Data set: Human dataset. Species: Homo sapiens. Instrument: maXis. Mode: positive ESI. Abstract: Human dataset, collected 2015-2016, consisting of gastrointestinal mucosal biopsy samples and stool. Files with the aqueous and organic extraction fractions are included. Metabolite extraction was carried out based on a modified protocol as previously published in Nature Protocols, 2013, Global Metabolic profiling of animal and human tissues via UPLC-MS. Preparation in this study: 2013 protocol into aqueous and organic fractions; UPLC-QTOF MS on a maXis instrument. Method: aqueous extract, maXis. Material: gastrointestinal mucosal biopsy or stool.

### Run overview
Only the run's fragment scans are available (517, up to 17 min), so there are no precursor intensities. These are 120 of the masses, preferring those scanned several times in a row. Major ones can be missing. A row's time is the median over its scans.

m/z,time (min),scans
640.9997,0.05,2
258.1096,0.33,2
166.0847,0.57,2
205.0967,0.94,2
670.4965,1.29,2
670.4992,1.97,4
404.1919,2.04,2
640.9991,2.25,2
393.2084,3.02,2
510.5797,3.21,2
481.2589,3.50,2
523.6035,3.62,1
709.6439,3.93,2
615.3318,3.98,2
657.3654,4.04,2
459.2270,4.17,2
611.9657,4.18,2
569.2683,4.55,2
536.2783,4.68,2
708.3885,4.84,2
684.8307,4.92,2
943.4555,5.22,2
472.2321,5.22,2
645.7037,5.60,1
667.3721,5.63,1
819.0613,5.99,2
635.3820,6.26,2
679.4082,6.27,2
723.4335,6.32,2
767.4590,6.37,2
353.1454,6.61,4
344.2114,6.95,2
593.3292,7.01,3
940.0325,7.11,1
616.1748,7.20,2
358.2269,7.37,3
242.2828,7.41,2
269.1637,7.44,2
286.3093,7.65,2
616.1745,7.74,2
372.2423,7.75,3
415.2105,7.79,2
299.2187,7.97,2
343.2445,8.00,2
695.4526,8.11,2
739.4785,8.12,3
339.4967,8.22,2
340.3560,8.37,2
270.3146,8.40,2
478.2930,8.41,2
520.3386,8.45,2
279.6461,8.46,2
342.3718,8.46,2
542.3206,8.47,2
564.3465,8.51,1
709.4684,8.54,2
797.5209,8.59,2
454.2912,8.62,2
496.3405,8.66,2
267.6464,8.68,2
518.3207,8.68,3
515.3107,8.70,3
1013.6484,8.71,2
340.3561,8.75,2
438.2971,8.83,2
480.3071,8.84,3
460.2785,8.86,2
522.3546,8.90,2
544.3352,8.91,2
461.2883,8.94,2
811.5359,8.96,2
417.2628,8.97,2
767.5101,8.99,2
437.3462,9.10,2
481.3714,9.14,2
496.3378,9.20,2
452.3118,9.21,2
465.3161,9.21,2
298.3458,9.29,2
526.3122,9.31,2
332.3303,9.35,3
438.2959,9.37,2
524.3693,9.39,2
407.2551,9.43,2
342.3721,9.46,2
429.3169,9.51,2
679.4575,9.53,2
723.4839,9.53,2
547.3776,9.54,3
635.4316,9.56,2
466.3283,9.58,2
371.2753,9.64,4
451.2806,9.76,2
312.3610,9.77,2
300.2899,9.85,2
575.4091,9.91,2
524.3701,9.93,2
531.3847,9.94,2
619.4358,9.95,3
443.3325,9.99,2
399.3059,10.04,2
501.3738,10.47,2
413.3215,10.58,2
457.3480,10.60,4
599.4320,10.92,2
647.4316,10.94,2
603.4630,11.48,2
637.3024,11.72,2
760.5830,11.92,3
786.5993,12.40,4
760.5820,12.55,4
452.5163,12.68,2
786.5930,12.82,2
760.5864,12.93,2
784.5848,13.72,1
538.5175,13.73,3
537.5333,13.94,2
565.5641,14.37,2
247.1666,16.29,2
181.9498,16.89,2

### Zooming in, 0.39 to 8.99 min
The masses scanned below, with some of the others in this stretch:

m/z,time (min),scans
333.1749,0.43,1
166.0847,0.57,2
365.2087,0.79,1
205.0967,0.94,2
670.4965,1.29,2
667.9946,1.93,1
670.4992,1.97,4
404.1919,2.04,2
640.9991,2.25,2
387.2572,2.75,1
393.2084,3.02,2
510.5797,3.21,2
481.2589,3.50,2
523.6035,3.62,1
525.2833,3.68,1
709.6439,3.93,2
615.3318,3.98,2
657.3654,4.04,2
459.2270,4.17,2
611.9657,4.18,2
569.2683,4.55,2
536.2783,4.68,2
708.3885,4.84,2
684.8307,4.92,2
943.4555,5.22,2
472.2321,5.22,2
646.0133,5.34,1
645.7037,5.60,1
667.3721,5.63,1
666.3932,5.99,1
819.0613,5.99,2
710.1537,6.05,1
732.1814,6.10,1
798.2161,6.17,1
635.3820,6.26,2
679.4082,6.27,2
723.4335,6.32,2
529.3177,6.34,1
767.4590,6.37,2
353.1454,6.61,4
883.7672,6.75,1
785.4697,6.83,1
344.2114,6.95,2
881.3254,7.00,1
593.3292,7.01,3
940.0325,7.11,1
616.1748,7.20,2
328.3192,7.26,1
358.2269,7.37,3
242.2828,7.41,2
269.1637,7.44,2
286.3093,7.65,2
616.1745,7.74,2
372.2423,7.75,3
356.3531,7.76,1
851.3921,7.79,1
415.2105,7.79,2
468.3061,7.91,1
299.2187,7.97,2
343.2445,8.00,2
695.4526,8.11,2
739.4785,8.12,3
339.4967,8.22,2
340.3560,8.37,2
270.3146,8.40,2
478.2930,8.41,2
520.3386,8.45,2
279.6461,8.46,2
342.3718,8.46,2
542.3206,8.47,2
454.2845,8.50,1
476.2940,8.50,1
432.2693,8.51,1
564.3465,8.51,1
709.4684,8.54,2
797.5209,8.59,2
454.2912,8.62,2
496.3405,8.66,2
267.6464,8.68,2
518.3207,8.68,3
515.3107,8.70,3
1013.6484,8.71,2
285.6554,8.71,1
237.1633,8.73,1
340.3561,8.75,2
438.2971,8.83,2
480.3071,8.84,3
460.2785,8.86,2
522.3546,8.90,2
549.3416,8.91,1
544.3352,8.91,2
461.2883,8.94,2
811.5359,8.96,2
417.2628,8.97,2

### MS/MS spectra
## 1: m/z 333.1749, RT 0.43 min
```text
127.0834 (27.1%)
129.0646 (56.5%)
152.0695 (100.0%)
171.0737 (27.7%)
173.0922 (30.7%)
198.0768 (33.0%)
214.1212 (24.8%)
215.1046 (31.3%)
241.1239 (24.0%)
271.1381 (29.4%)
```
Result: C13H25N4O6+; most likely C13H24N4O6 as [M+H]+. No structure assigned. This scan alone may not settle the call. Confidence 0.83.
Fragment ions:
129.0646 = C5H9N2O2+
152.0695 = C8H10NO2+
173.0922 = C7H13N2O3+
198.0768 = C9H12NO4+
271.1381 = C11H19N4O4+ (C2H6O2 lost)
Ranked candidates for C13H24N4O6 [M+H]+:
Thr-Asn-Val, CC(C)C(NC(=O)C(CC(N)=O)NC(=O)C(N)C(C)O)C(=O)O 41%
not listed 59%

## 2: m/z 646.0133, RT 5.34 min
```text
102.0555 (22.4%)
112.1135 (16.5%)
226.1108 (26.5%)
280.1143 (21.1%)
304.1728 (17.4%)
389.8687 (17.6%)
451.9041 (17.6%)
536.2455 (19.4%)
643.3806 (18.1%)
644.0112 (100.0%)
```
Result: Fragments with one fitting formula: 102.0555 C4H8NO2+.

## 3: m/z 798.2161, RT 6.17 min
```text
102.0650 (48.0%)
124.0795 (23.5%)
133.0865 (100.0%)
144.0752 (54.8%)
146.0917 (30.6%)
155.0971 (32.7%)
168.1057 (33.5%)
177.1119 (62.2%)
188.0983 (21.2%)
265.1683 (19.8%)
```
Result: Fragments with one fitting formula: 144.0752 C5H10N3O2+.

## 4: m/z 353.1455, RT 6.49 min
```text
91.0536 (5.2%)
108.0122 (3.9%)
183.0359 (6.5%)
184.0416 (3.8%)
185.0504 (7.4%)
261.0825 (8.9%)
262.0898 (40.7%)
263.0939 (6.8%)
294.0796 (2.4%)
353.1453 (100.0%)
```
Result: [M]+ of Benzyltriphenylphosphonium (C25H22P); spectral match. c1ccc(C[P+](c2ccccc2)(c2ccccc2)c2ccccc2)cc1.
Fragment ions:
183.0359 = C12H8P+
185.0504 = C12H10P+
261.0825 = C18H14P+ (C7H8 lost)
353.1453 = C25H22P+ precursor

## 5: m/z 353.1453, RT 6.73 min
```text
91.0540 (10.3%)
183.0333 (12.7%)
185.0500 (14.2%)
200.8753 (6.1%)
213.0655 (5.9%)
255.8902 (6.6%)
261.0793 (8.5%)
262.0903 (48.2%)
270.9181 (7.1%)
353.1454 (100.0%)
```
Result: Ion formula C25H22P+; adduct and structure open.

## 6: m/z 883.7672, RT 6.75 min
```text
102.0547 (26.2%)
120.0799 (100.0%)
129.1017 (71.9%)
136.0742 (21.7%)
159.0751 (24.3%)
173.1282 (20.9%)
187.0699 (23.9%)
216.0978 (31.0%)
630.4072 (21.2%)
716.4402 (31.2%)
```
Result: Fragments with one fitting formula: 120.0799 C8H10N+, 102.0547 C4H8NO2+.

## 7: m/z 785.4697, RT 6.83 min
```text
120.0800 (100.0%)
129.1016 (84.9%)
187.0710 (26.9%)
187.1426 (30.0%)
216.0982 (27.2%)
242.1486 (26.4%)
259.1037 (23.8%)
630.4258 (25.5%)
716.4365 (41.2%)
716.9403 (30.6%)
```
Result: Fragments with one fitting formula: 120.0800 C8H10N+.

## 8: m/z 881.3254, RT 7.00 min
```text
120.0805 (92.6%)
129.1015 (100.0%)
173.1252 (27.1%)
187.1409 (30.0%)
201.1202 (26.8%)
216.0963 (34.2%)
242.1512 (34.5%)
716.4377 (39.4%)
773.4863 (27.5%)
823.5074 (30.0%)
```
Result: Fragments with one fitting formula: 120.0805 C8H10N+.

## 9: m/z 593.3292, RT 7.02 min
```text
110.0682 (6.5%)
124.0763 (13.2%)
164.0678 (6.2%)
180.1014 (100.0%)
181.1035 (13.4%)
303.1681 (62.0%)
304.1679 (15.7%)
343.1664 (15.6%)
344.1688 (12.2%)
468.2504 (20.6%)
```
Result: C33H45N4O6+; most likely C33H44N4O6 as [M+H]+. No structure assigned. Confidence 0.92. Class: Tetrapyrroles and derivatives.
Fragment ions:
124.0763 = C7H10NO+
180.1014 = C10H14NO2+
303.1681 = C17H23N2O3+
304.1679 = C21H22NO+
Ranked candidates for C33H44N4O6 [M+H]+:
Urobilinogen, CCC1=C(C)C(Cc2[nH]c(Cc3[nH]c(CC4NC(=O)C(C)=C4CC)c(C)c3CCC(=O)O)c(CCC(=O)O)c2C)NC1=O 47%
CCC1=C(C)C(Cc2[nH]c(Cc3[nH]c(CC4NC(=O)C(CC)=C4C)c(C)c3CCC(=O)O)c(CCC(=O)O)c2C)NC1=O 14%
not listed 39%

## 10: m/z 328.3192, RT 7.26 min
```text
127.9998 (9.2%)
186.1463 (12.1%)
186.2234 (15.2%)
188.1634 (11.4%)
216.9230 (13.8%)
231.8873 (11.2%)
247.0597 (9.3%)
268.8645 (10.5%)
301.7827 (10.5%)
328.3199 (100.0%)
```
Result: Tentative composition C20H42NO2+. This scan alone may not settle the call.

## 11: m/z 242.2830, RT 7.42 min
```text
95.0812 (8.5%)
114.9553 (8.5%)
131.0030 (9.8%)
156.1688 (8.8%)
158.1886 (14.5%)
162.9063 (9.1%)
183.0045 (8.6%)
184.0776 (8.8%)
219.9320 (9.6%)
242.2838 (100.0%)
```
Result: Tentative composition C16H36N+.

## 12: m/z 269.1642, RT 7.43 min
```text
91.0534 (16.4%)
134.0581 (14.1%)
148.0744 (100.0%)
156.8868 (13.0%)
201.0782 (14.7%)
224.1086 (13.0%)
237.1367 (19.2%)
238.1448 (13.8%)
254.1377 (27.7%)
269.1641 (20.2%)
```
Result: C17H21N2O+; most likely C17H20N2O as [M+H]+. No structure assigned. Confidence 0.97. Class: Benzene and substituted derivatives.
Fragment ions:
91.0534 = C7H7+
134.0581 = C8H8NO+
148.0744 = C9H10NO+
237.1367 = C16H17N2+ (CH4O lost)
269.1641 = C17H21N2O+ precursor
Ranked candidates for C17H20N2O [M+H]+:
Michler`s ketone, CN(C)c1ccc(C(=O)c2ccc(N(C)C)cc2)cc1 36%
not listed 64%

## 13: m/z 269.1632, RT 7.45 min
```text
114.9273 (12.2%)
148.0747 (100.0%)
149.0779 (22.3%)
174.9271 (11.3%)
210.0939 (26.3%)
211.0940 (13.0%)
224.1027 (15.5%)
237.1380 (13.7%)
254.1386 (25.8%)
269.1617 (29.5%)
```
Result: C17H21N2O+; most likely C17H20N2O as [M+H]+. No structure assigned.

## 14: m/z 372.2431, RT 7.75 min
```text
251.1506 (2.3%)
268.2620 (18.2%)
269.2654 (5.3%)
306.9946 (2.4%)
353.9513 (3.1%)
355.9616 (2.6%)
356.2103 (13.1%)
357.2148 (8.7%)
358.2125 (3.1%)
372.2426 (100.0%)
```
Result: Ion formula C25H30N3+; adduct and structure open. This scan alone may not settle the call.

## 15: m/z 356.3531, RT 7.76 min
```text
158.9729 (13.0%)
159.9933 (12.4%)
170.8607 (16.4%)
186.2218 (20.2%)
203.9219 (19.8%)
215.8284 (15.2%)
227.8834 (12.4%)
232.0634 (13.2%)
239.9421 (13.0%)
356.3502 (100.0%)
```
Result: Tentative composition C22H46NO2+. This scan alone may not settle the call. Some main peaks are unassigned, so the spectrum may be mixed.

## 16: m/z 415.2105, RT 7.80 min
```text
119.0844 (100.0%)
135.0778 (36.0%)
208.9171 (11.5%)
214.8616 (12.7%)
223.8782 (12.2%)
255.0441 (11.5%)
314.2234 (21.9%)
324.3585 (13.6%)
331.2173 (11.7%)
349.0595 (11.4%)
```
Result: Tentatively Dimethyldibenzylidene sorbitol, Cc1ccc(C2OC3COC(c4ccc(C)c(C)c4)OC3C(C(O)CO)O2)cc1C or a related isomer (C24H30O6, [M+H]+). Some main peaks are unassigned, so the spectrum may be mixed.

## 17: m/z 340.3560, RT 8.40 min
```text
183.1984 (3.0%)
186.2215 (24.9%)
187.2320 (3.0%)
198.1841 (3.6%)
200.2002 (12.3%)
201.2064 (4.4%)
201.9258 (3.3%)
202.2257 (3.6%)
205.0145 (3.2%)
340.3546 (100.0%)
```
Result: Tentative composition C22H46NO+. Confidence 0.80.
Fragment ions:
186.2215 = C12H28N+
198.1841 = C12H24NO+
200.2002 = C12H26NO+
340.3546 = C22H46NO+ precursor

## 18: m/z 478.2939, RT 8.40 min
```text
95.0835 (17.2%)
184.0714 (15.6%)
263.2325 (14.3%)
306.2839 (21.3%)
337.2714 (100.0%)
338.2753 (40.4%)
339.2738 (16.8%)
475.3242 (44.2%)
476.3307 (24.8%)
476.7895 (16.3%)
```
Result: Tentative composition C23H45NO7P+.

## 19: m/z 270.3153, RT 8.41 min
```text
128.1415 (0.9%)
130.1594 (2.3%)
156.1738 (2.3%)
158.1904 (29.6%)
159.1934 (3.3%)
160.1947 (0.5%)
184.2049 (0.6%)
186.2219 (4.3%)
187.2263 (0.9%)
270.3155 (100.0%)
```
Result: Ion formula C18H40N+; adduct and structure open. Confidence 1.00. Class: Organonitrogen compounds. May be an in-source fragment.
Fragment ions:
130.1594 = C8H20N+
156.1738 = C10H22N+
158.1904 = C10H24N+
186.2219 = C12H28N+ (C6H12 lost)
270.3155 = C18H40N+ precursor

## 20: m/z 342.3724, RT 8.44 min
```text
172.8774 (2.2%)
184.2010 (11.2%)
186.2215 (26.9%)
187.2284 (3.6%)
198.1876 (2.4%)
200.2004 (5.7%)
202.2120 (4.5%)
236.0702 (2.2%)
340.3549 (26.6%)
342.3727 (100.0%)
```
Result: Tentative composition C22H48NO+. This scan alone may not settle the call.

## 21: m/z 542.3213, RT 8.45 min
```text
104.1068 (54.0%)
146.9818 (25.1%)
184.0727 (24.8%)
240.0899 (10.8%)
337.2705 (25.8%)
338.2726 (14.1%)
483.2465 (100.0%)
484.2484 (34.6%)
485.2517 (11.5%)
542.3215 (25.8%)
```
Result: Tentatively the lipid LPC 18:2 (C26H50NO7P, [M+Na]+). This scan alone may not settle the call. Confidence 0.55.
Fragment ions:
104.1068 = C5H14NO+
146.9818 = C2H5NaO4P+
483.2465 = C23H41NaO7P+ (C3H9N lost)
542.3215 = C26H50NNaO7P+ precursor

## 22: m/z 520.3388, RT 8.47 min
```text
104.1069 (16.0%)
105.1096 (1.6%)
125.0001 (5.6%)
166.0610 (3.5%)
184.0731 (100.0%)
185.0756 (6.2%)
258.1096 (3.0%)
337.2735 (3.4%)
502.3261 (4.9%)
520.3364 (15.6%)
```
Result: Elutes with scan 21, and the two masses fit one molecule, C26H50NO7P, as [M+Na]+ there and [M+H]+ here. [M+H]+ of LPC 18:2, C26H50NO7P (rule-based lipid annotation).
Fragment ions:
104.1069 = C5H14NO+
125.0001 = C2H6O4P+
184.0731 = C5H15NO4P+
502.3261 = C26H49NO6P+ (H2O lost)
520.3364 = C26H51NO7P+ precursor

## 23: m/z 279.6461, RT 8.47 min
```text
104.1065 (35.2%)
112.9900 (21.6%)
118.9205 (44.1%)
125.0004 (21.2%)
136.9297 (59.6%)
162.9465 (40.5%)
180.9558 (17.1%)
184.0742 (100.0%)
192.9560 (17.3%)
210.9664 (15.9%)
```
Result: Unknown.

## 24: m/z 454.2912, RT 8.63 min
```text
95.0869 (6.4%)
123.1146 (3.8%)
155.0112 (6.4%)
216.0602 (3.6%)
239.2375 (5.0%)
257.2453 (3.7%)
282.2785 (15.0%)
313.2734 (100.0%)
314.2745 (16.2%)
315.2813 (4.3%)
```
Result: lysophosphatidylethanolamine; LPE 16:0; C21H44NO7P; [M+H]+.
Fragment ions:
239.2375 = C16H31O+
282.2785 = C18H36NO+
313.2734 = C19H37O3+

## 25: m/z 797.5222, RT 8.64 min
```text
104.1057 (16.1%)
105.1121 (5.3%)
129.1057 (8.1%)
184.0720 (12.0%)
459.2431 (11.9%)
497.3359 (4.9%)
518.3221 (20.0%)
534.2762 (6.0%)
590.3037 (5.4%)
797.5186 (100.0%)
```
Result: Fragments with one fitting formula: 104.1057 C5H14NO+.

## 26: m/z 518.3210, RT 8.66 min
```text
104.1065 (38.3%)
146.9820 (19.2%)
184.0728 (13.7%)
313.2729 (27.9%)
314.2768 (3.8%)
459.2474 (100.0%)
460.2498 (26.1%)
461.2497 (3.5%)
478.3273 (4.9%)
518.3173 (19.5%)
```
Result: Lipid LPC 16:0 (C24H50NO7P, [M+Na]+); chains and positions are not fixed. Confidence 0.95.
Fragment ions:
104.1065 = C5H14NO+
146.9820 = C2H5NaO4P+
313.2729 = C19H37O3+
459.2474 = C21H41NaO7P+ (C3H9N lost)
518.3173 = C24H50NNaO7P+ precursor

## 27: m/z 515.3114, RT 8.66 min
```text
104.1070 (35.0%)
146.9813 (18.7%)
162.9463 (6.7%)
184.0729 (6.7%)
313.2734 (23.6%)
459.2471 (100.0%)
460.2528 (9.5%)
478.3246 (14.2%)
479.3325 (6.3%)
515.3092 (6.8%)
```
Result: Precursor loses C4H8 to 459.2471. Fragments with one fitting formula: 104.1070 C5H14NO+.

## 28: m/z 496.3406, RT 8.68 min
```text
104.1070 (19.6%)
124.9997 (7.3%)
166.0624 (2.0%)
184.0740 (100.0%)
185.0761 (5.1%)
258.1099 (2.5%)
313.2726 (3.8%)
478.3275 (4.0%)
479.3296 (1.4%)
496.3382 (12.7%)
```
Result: Appears at about the same time as scan 26, and the two masses fit one molecule, C24H50NO7P, as [M+Na]+ there and [M+H]+ here. lysophosphatidylcholine; LPC 16:0; C24H50NO7P; [M+H]+.
Fragment ions:
104.1070 = C5H14NO+
124.9997 = C2H6O4P+
478.3275 = C24H49NO6P+ (H2O lost)
496.3382 = C24H51NO7P+ precursor

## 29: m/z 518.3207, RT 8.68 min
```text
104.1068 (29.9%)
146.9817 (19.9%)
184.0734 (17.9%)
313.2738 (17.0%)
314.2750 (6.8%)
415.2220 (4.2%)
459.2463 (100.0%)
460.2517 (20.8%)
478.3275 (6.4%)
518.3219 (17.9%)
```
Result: Lipid LPC 16:0 (C24H50NO7P, [M+Na]+); chains and positions are not fixed. Confidence 0.95.
Fragment ions:
104.1068 = C5H14NO+
146.9817 = C2H5NaO4P+
313.2738 = C19H37O3+
415.2220 = C19H37NaO6P+
459.2463 = C21H41NaO7P+ (C3H9N lost)
518.3219 = C24H50NNaO7P+ precursor

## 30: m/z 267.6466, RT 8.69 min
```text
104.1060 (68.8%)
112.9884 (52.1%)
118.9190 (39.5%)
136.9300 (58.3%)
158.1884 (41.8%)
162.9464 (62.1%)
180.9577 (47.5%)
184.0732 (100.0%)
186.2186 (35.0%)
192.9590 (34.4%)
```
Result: Likely inorganic or metal-containing ion. This scan alone may not settle the call. Confidence 0.78.

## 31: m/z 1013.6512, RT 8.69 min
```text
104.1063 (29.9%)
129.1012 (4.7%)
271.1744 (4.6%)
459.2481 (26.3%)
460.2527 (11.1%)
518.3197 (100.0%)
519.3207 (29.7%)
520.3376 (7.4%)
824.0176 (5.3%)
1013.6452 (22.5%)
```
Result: Appears at about the same time as scan 26, and together they fit one molecule, C24H50NO7P, as [M+Na]+ there and [2M+Na]+ here. The ion is then C48H100N2NaO14P2+.
Fragment ions:
104.1063 = C5H14NO+
129.1012 = C6H13N2O+
1013.6452 = C48H100N2NaO14P2+ precursor

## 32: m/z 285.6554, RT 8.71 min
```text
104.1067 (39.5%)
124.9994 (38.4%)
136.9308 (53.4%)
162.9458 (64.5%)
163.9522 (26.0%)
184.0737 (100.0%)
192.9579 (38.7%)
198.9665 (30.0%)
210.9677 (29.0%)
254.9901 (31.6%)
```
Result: No annotation.

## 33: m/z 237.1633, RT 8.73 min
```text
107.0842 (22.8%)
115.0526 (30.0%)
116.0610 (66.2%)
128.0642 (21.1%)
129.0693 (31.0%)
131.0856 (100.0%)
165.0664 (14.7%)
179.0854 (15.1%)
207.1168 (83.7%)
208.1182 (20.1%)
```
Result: Tentative composition C18H21+. Confidence 0.57.
Fragment ions:
107.0842 = C8H11+
115.0526 = C9H7+
129.0693 = C10H9+
131.0856 = C10H11+
179.0854 = C14H11+ (C4H10 lost)
207.1168 = C16H15+ (C2H6 lost)

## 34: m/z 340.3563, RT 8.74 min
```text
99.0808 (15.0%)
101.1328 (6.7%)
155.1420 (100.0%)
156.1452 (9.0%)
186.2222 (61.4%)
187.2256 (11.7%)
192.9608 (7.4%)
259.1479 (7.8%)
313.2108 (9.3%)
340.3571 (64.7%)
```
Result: Tentative composition C22H46NO+. Confidence 0.80.
Fragment ions:
99.0808 = C6H11O+
101.1328 = C7H17+
155.1420 = C10H19O+
186.2222 = C12H28N+
340.3571 = C22H46NO+ precursor

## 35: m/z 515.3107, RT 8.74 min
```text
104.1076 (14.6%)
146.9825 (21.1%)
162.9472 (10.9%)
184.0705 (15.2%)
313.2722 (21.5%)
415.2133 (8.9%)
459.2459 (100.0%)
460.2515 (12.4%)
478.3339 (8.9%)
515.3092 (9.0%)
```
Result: Precursor loses C4H8 to 459.2459. Fragments with one fitting formula: 104.1076 C5H14NO+.

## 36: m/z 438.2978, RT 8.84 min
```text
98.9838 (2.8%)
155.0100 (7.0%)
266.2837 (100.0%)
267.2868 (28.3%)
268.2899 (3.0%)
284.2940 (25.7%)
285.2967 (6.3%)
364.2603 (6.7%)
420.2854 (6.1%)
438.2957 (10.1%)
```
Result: Tentative: LPE O-16:1 (C21H44NO6P, [M+H]+). Compound class: ether lysophosphatidylethanolamine.
Fragment ions:
98.9838 = H4O4P+
155.0100 = C3H8O5P+
266.2837 = C18H36N+
284.2940 = C18H38NO+
364.2603 = C18H39NO4P+ (C3H6O2 lost)
420.2854 = C21H43NO5P+ (H2O lost)
438.2957 = C21H45NO6P+ precursor

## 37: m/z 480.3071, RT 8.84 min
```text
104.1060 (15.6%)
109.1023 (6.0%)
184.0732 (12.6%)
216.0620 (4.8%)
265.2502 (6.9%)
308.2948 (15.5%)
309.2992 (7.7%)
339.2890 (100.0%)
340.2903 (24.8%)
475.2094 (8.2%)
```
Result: Ion formula C23H47NO7P+; adduct and structure open. Confidence 1.00. Class: Glycerophospholipids.
Fragment ions:
104.1060 = C5H14NO+
184.0732 = C5H15NO4P+
216.0620 = C5H15NO6P+
265.2502 = C18H33O+
308.2948 = C20H38NO+
339.2890 = C21H39O3+

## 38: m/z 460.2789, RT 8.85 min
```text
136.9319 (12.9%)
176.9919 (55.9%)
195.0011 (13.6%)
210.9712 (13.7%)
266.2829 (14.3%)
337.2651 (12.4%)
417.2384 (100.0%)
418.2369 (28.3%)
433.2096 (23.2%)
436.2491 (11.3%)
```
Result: Comes out with scan 36, and together they fit one molecule, C21H44NO6P, as [M+H]+ there and [M+Na]+ here. Tentatively the lipid LPE O-16:1 (C21H44NO6P, [M+Na]+). Confidence 0.58.
Fragment ions:
176.9919 = C3H7NaO5P+
195.0011 = C3H9NaO6P+
266.2829 = C18H36N+
417.2384 = C19H39NaO6P+ (C2H5N lost)

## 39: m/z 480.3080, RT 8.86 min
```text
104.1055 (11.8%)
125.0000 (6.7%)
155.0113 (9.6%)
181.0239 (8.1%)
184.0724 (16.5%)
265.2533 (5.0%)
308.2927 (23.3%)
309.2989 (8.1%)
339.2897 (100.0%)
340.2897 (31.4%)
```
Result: Ion formula C23H47NO7P+; adduct and structure open. Confidence 1.00. Class: Glycerophospholipids.
Fragment ions:
104.1055 = C5H14NO+
125.0000 = C2H6O4P+
181.0239 = C5H10O5P+
184.0724 = C5H15NO4P+
265.2533 = C18H33O+
308.2927 = C20H38NO+
339.2897 = C21H39O3+

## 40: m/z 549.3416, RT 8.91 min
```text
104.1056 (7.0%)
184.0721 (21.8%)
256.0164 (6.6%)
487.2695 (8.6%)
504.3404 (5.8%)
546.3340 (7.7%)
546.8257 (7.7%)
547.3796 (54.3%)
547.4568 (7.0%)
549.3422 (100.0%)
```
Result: Fragments with one fitting formula: 104.1056 C5H14NO+.

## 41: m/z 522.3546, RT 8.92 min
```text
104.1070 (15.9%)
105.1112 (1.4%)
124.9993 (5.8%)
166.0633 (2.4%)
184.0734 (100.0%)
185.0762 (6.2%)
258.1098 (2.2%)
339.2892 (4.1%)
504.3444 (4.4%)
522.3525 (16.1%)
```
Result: [M+H]+ of LPC 18:1, C26H52NO7P (rule-based lipid annotation).
Fragment ions:
104.1070 = C5H14NO+
124.9993 = C2H6O4P+
339.2892 = C21H39O3+
504.3444 = C26H51NO6P+ (H2O lost)
522.3525 = C26H53NO7P+ precursor

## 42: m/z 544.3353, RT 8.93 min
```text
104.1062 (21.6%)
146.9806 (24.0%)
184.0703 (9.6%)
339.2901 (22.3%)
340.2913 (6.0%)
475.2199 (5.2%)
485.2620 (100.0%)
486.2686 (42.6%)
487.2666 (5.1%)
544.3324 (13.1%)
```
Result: Appears at about the same time as scan 41, and the two masses fit one molecule, C26H52NO7P, as [M+H]+ there and [M+Na]+ here. That would make the ion C26H52NNaO7P+.
Fragment ions:
104.1062 = C5H14NO+
146.9806 = C2H5NaO4P+
485.2620 = C23H43NaO7P+ (C3H9N lost)
544.3324 = C26H52NNaO7P+ precursor

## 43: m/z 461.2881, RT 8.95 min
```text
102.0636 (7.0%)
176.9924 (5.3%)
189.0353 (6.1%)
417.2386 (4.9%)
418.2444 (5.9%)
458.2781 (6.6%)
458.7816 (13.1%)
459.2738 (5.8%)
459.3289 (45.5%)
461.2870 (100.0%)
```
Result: Tentative composition C27H41O6+. The call may need more than this one scan.

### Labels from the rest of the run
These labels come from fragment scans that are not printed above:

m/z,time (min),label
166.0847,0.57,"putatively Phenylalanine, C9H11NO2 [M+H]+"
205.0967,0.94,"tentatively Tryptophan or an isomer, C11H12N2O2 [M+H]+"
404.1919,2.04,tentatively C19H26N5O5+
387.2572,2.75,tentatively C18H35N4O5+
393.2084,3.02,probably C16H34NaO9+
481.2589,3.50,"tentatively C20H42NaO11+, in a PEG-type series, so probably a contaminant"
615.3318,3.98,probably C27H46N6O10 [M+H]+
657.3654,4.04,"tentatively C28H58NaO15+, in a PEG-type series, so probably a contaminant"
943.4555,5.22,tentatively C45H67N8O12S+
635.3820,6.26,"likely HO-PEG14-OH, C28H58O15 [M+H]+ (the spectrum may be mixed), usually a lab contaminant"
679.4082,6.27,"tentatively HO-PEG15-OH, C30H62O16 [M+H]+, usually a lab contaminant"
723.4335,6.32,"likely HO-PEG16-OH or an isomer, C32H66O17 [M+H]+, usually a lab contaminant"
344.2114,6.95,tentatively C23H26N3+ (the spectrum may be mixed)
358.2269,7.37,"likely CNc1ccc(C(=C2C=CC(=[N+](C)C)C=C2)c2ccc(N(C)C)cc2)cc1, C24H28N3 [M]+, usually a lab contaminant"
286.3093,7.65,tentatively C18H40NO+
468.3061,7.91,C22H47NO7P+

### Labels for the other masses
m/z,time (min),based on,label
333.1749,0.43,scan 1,probably C13H24N4O6 [M+H]+
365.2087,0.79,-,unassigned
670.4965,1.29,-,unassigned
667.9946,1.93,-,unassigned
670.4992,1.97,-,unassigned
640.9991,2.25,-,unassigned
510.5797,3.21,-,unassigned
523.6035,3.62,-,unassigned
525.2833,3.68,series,"probably an ethoxylated polymer, in a series with steps of C2H4O"
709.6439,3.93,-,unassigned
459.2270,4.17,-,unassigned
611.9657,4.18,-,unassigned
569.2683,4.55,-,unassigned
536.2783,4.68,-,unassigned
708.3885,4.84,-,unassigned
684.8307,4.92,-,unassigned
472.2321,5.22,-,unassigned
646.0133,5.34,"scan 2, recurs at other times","unassigned (perhaps background, or a peak's tail)"
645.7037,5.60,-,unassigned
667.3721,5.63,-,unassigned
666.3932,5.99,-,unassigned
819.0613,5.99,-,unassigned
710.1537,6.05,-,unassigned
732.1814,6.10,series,"probably an ethoxylated polymer, in a series with steps of C2H4O"
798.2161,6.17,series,"probably an ethoxylated polymer, in a series with steps of C2H4O"
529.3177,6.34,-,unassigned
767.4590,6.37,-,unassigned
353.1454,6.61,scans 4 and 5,"putatively Benzyltriphenylphosphonium, C25H22P [M]+, usually a lab contaminant"
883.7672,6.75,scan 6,unassigned
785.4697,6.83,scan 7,unassigned
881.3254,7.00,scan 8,unassigned
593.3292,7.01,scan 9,probably C33H44N4O6 [M+H]+
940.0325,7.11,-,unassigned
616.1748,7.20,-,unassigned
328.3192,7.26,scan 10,tentatively C20H42NO2+
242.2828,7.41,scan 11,tentatively C16H36N+
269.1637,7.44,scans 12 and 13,probably C17H20N2O [M+H]+
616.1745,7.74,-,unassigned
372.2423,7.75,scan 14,probably C25H30N3+
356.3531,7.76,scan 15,tentatively C22H46NO2+ (the spectrum may be mixed)
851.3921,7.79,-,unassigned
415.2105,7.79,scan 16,"tentatively Dimethyldibenzylidene sorbitol or an isomer, C24H30O6 [M+H]+ (the spectrum may be mixed)"
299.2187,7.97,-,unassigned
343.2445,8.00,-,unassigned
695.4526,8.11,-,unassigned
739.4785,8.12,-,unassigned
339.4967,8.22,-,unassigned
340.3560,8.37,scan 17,tentatively C22H46NO+
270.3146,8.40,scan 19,C18H40N+
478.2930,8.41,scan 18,tentatively C23H45NO7P+
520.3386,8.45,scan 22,"LPC 18:2, C26H50NO7P [M+H]+"
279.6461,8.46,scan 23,unassigned
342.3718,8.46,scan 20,tentatively C22H48NO+
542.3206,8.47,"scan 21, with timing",probably [M+Na]+ of the molecule that gives 520.3386 (LPC 18:2)
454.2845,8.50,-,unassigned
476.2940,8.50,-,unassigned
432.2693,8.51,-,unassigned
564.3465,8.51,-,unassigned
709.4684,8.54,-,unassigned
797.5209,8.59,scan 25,unassigned
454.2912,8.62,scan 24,"LPE 16:0, C21H44NO7P [M+H]+"
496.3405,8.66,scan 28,"LPC 16:0, C24H50NO7P [M+H]+"
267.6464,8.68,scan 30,probably an inorganic or metal-containing ion
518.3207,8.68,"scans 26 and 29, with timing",probably [M+Na]+ of the molecule that gives 496.3405 (LPC 16:0)
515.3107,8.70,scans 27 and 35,unassigned
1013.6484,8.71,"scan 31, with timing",probably [2M+Na]+ of the molecule that gives 496.3405 (LPC 16:0)
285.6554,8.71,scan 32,unassigned
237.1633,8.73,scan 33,tentatively C18H21+
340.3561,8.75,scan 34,tentatively C22H46NO+
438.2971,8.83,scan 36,"tentatively LPE O-16:1 or an isomer, C21H44NO6P [M+H]+"
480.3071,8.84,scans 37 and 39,C23H47NO7P+
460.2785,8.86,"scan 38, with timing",probably [M+Na]+ of the molecule that gives 438.2971 (tentatively LPE O-16:1 or an isomer)
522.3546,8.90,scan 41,"LPC 18:1, C26H52NO7P [M+H]+"
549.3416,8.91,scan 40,unassigned
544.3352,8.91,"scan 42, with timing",probably [M+Na]+ of the molecule that gives 522.3546 (LPC 18:1)
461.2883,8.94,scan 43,tentatively C27H41O6+
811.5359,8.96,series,"probably an ethoxylated polymer, in a series with steps of C2H4O"
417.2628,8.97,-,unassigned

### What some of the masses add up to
- At 8.45 min, 2 masses probably come from one molecule, LPC 18:2 (C26H50NO7P): 520.3386 [M+H]+ and 542.3206 [M+Na]+.
- At 8.66 min, 3 masses probably come from one molecule, LPC 16:0 (C24H50NO7P): 496.3405 [M+H]+, 518.3207 [M+Na]+ and 1013.6484 [2M+Na]+.
- At 8.83 min, 2 masses probably come from one molecule, tentatively LPE O-16:1 or an isomer (C21H44NO6P): 438.2971 [M+H]+ and 460.2785 [M+Na]+.
- At 8.90 min, 2 masses probably come from one molecule, LPC 18:1 (C26H52NO7P): 522.3546 [M+H]+ and 544.3352 [M+Na]+.